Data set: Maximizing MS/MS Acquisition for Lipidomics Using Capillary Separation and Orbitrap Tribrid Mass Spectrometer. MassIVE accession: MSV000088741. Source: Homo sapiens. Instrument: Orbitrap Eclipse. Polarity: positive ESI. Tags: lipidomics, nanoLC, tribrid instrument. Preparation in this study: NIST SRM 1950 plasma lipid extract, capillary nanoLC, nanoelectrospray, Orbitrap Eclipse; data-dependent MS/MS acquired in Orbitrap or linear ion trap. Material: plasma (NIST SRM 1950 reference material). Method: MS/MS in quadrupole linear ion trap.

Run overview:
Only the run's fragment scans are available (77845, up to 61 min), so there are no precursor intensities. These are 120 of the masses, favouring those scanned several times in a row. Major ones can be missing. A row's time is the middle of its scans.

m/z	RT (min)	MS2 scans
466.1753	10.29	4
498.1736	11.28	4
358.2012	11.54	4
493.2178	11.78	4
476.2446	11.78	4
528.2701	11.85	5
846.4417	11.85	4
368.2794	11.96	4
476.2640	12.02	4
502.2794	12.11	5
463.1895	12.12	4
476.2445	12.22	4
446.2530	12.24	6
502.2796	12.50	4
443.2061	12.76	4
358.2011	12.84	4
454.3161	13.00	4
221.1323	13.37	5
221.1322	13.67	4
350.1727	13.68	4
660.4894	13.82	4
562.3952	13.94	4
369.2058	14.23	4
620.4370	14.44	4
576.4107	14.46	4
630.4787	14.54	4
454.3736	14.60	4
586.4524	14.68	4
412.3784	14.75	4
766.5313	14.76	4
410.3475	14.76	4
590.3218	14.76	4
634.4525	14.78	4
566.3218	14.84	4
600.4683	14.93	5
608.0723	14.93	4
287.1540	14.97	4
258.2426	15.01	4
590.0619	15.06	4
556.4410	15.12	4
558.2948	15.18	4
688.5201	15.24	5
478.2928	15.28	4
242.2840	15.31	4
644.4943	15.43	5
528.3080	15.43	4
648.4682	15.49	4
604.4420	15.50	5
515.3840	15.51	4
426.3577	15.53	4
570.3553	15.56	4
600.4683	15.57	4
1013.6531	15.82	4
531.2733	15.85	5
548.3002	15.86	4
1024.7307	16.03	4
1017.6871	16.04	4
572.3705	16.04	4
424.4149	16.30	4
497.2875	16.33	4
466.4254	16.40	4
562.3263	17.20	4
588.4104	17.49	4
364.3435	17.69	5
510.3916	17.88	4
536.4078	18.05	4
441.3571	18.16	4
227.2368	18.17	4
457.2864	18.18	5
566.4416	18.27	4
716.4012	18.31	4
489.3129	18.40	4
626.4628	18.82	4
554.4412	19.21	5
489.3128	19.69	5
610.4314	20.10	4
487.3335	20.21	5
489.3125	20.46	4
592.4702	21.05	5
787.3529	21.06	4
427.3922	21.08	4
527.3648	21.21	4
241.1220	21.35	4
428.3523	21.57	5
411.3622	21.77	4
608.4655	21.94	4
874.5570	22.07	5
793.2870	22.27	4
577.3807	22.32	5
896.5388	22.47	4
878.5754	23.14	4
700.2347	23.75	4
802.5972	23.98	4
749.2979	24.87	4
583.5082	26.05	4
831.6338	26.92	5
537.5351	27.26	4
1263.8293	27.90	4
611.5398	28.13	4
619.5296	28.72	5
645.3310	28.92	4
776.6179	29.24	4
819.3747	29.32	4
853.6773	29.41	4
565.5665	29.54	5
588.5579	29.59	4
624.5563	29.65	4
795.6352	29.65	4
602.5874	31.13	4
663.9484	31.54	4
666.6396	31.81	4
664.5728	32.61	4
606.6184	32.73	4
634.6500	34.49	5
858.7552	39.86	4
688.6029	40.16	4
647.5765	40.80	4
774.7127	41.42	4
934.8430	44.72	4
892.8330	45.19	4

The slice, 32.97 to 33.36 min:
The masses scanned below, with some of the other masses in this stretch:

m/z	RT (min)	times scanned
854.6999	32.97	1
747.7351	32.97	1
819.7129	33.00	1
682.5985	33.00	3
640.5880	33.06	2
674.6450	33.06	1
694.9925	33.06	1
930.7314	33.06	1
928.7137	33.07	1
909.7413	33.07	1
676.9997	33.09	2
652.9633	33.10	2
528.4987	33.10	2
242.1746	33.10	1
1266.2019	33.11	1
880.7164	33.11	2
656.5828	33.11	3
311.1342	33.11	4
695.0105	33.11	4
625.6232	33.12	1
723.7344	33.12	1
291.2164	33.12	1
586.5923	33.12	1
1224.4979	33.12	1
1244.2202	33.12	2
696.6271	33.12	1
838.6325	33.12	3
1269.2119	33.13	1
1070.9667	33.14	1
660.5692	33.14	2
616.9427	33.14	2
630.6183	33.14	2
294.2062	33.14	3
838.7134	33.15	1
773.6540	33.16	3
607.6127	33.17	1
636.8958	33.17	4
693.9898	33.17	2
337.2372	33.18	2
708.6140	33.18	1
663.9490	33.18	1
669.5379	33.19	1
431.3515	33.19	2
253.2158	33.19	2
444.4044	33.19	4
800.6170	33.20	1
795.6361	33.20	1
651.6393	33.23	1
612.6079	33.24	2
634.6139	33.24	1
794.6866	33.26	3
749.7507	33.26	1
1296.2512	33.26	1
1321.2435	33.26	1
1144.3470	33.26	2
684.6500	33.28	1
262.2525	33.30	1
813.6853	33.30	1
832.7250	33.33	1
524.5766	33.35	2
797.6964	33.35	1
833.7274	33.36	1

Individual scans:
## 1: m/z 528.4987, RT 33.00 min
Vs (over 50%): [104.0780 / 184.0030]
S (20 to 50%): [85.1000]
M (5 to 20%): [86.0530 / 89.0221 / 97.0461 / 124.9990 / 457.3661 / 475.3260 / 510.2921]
Best ion formula, uncertain: C32H66NO4+.

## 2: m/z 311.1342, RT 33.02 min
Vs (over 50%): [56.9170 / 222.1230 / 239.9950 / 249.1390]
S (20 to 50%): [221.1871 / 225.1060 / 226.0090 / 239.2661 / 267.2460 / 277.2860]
Reads as siloxane background ion. A better scan would help confirm this.

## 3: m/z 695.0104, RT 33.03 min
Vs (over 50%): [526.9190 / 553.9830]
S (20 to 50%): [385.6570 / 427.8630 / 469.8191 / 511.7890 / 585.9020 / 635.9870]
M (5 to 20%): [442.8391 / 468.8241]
Reads as inorganic or metal-containing ion.

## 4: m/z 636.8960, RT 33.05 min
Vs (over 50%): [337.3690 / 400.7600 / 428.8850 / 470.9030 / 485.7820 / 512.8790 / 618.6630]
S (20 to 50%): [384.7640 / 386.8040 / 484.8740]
Reads as inorganic or metal-containing ion.

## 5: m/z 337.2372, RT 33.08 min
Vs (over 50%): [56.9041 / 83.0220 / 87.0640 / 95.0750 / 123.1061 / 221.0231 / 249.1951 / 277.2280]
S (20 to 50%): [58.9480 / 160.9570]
Best ion formula, uncertain: C20H33O4+. Much of the strong signal is not assigned to this ion.

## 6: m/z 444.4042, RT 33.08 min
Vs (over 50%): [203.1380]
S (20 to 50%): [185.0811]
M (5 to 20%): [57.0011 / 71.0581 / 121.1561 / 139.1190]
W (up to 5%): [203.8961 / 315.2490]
The ion is C26H54NO4+. A better scan would help confirm this. Much of the strong signal is not assigned to this ion.

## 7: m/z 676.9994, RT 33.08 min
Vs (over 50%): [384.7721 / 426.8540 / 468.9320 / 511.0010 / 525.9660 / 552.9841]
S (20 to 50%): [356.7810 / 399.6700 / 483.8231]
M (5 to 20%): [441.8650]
Reads as inorganic or metal-containing ion.

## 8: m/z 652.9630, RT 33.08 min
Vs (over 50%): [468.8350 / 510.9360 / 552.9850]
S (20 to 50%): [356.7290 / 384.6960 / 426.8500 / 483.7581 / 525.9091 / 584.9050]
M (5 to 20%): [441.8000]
Reads as inorganic or metal-containing ion.

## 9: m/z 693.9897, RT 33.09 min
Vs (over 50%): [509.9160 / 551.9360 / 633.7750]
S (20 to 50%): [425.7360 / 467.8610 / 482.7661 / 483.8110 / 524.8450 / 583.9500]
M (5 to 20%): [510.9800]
Reads as inorganic or metal-containing ion.

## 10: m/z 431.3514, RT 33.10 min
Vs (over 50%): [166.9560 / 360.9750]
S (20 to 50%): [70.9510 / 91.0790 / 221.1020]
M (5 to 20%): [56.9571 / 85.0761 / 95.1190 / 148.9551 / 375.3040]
No formula scored well. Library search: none.

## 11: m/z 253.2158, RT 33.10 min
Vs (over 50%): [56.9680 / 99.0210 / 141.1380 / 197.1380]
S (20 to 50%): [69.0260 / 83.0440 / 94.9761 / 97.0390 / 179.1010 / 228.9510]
No formula scored well. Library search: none.

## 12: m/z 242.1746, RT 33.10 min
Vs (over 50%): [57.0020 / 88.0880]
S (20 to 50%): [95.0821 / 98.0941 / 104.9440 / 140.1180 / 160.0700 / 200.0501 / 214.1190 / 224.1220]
No formula scored well. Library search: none.

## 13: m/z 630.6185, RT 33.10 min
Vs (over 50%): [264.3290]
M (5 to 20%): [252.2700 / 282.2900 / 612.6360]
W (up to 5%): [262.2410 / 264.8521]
Best ion formula, uncertain: C42H80NO2+. Much of the strong signal is not assigned to this ion.

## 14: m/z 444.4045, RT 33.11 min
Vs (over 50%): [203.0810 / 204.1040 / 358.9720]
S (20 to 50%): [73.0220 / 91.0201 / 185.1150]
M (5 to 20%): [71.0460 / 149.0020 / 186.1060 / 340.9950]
Best ion formula, uncertain: C26H54NO4+. Much of the strong signal is not assigned to this ion.

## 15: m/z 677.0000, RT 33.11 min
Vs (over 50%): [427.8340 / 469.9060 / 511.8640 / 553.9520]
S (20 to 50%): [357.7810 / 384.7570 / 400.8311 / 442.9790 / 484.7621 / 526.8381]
Reads as inorganic or metal-containing ion.

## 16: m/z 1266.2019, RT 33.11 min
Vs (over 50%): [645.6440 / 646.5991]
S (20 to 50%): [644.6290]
Best ion formula, uncertain: C80H158N2NaO6+. Another ion of the same compound would help confirm this. Much of the strong signal is not assigned to this ion.

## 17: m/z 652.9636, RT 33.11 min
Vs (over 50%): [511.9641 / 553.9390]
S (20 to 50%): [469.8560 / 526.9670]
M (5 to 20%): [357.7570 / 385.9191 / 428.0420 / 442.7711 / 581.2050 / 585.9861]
Reads as inorganic or metal-containing ion.

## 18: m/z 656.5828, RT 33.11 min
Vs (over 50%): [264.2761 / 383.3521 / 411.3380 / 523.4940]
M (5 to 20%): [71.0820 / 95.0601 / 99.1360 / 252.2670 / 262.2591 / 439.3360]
Peaks explained: 383.3521 C24H47O3+, 252.2670 C17H34N+. Best ion formula, uncertain: C39H78NO6+.

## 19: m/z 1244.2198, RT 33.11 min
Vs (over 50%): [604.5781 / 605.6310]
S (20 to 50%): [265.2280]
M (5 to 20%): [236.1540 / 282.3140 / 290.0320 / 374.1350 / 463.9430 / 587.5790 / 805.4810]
Best ion formula, uncertain: C80H159N2O6+. Another ion of the same compound would help confirm this. Much of the strong signal is not assigned to this ion.

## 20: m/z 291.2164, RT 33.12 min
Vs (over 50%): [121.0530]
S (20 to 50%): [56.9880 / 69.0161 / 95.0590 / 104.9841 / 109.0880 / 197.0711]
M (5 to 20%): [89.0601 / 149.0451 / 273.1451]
No formula scored well. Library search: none.

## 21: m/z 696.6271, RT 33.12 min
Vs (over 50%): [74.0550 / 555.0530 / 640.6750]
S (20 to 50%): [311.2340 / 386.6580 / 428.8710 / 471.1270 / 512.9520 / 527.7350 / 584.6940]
Best ion formula, uncertain: C44H83NNaO3+. Another ion of the same compound would help confirm this.

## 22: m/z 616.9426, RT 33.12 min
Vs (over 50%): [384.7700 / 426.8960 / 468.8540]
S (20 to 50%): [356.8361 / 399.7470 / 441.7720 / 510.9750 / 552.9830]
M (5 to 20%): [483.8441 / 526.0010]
Reads as inorganic or metal-containing ion.

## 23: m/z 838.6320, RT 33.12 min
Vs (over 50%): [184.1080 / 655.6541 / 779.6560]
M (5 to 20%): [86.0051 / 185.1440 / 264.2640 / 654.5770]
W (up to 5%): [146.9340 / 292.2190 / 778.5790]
Best ion formula, uncertain: C48H89NO8P+.

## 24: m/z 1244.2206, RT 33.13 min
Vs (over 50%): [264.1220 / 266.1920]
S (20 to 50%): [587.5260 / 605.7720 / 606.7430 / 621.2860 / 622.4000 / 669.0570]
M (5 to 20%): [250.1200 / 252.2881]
Best ion formula, uncertain: C80H159N2O6+. Another ion of the same compound would help confirm this. Much of the strong signal is not assigned to this ion.

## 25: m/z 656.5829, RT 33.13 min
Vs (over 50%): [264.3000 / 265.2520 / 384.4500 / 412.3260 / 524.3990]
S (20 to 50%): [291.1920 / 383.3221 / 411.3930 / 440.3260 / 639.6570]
Best ion formula, uncertain: C39H78NO6+. Much of the strong signal is not assigned to this ion.

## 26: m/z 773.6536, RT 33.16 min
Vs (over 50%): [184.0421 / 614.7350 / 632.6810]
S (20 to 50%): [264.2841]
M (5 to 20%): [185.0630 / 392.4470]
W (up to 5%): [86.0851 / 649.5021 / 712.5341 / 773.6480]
Best ion formula, uncertain: C44H90N2O6P+. A better scan would help confirm this.

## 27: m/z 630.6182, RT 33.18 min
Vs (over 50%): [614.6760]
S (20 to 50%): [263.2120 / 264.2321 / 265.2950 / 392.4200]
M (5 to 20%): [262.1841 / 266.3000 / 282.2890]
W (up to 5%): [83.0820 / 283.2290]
The ion is C42H80NO2+. A better scan would help confirm this. Much of the strong signal is not assigned to this ion.

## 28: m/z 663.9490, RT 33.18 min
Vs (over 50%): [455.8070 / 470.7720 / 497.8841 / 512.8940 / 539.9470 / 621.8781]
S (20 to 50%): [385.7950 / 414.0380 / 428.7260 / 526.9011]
Reads as inorganic or metal-containing ion.

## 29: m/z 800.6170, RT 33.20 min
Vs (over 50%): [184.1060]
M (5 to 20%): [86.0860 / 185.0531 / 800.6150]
Best ion formula, uncertain: C45H87NO8P+. Much of the strong signal is not assigned to this ion.

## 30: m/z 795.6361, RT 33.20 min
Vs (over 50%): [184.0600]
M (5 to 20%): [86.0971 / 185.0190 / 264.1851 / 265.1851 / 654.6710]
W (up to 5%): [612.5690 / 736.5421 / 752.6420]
Best ion formula, uncertain: C44H89N2NaO6P+. Another ion of the same compound would help confirm this.

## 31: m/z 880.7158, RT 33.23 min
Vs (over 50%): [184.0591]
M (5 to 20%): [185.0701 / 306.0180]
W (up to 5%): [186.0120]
A weak lead: PC 44:2, C52H100NO8P, [M+H-H2O]+.

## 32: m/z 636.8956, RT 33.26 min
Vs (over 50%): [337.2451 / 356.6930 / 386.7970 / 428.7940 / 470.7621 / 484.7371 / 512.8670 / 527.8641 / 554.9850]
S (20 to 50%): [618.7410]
Reads as inorganic or metal-containing ion.

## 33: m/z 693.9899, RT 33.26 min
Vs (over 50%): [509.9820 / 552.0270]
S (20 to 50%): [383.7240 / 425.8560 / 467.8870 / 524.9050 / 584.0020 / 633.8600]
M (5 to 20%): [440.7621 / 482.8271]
Reads as inorganic or metal-containing ion.

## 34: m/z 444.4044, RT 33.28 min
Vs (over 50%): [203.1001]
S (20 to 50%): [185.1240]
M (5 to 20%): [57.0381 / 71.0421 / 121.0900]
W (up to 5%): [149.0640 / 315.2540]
The ion is C26H54NO4+. A better scan would help confirm this. Much of the strong signal is not assigned to this ion.

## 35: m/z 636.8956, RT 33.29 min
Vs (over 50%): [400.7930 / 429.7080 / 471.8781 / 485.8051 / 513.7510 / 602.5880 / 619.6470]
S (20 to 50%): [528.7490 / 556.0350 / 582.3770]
Reads as inorganic or metal-containing ion.

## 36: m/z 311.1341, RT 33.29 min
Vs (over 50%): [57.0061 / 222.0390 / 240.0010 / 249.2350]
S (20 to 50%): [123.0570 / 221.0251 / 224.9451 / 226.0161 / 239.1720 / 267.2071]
Reads as siloxane background ion. A better scan would help confirm this.

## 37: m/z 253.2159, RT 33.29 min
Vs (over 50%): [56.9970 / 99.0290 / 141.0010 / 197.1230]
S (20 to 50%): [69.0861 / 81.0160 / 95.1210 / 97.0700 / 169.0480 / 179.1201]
No formula scored well. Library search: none.

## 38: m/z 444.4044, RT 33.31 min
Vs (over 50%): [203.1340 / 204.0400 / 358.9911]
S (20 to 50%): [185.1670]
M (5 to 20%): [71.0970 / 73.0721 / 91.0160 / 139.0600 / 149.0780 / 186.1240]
The ion is C26H54NO4+. A better scan would help confirm this. Much of the strong signal is not assigned to this ion.

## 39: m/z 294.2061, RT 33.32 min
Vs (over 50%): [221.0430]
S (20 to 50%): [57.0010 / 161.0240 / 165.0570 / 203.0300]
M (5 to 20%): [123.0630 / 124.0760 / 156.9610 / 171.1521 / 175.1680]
Fragment formulas: 175.1680 C10H23O2+, 124.0760 C7H10NO+. Best ion formula, uncertain: C17H28NO3+. Much of the strong signal is not assigned to this ion.

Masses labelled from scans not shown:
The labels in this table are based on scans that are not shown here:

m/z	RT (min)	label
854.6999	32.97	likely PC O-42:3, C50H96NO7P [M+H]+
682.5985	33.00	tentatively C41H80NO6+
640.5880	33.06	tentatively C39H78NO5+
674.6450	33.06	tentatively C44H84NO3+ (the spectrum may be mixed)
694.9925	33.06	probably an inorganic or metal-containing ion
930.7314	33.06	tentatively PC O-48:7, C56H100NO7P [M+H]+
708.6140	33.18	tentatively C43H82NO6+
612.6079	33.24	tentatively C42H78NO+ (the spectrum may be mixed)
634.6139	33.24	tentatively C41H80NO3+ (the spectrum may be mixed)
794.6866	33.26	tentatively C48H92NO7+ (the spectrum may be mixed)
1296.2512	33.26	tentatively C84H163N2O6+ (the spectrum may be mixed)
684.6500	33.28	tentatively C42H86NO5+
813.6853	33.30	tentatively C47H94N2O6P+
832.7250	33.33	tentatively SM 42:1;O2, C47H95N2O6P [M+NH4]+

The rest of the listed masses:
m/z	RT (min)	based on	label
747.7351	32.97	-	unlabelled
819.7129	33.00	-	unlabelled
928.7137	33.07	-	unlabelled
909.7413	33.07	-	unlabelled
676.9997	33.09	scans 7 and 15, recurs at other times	probably an inorganic or metal-containing ion (perhaps background, or a peak's tail)
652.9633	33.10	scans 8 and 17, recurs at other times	probably an inorganic or metal-containing ion (perhaps background, or a peak's tail)
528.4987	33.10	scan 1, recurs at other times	tentatively C32H66NO4+ (perhaps background, or a peak's tail)
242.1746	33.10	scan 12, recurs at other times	unlabelled (perhaps background, or a peak's tail)
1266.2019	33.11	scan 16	tentatively C80H158N2NaO6+ (the spectrum may be mixed)
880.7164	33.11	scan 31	tentatively PC 44:2, C52H100NO8P [M+H-H2O]+
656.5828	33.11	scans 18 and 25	tentatively C39H78NO6+
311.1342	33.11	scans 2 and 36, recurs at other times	probably a siloxane background ion (perhaps background, or a peak's tail)
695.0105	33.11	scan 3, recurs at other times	probably an inorganic or metal-containing ion (perhaps background, or a peak's tail)
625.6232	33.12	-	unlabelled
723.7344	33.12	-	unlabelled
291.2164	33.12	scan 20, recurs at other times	unlabelled (perhaps background, or a peak's tail)
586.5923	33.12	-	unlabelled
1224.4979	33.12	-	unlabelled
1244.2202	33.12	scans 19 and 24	tentatively C80H159N2O6+ (the spectrum may be mixed)
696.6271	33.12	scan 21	tentatively C44H83NNaO3+
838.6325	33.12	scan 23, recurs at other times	tentatively C48H89NO8P+ (perhaps background, or a peak's tail)
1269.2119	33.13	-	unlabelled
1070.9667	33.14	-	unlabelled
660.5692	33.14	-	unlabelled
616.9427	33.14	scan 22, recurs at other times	probably an inorganic or metal-containing ion (perhaps background, or a peak's tail)
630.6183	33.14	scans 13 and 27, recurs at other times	tentatively C42H80NO2+ (the spectrum may be mixed) (perhaps background, or a peak's tail)
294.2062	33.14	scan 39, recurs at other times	tentatively C17H28NO3+ (the spectrum may be mixed) (perhaps background, or a peak's tail)
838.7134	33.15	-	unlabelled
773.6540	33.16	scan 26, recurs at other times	tentatively C44H90N2O6P+ (perhaps background, or a peak's tail)
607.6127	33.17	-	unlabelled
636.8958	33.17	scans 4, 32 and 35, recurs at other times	probably an inorganic or metal-containing ion (perhaps background, or a peak's tail)
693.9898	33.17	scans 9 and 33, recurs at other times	probably an inorganic or metal-containing ion (perhaps background, or a peak's tail)
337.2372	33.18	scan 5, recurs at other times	tentatively C20H33O4+ (the spectrum may be mixed) (perhaps background, or a peak's tail)
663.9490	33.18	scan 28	probably an inorganic or metal-containing ion
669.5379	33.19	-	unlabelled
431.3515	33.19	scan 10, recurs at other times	unlabelled (perhaps background, or a peak's tail)
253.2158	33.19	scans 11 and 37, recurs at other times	unlabelled (perhaps background, or a peak's tail)
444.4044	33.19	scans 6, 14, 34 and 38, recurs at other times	probably C26H54NO4+ (the spectrum may be mixed) (perhaps background, or a peak's tail)
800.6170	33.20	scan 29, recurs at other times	tentatively C45H87NO8P+ (the spectrum may be mixed) (perhaps background, or a peak's tail)
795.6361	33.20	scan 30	tentatively C44H89N2NaO6P+
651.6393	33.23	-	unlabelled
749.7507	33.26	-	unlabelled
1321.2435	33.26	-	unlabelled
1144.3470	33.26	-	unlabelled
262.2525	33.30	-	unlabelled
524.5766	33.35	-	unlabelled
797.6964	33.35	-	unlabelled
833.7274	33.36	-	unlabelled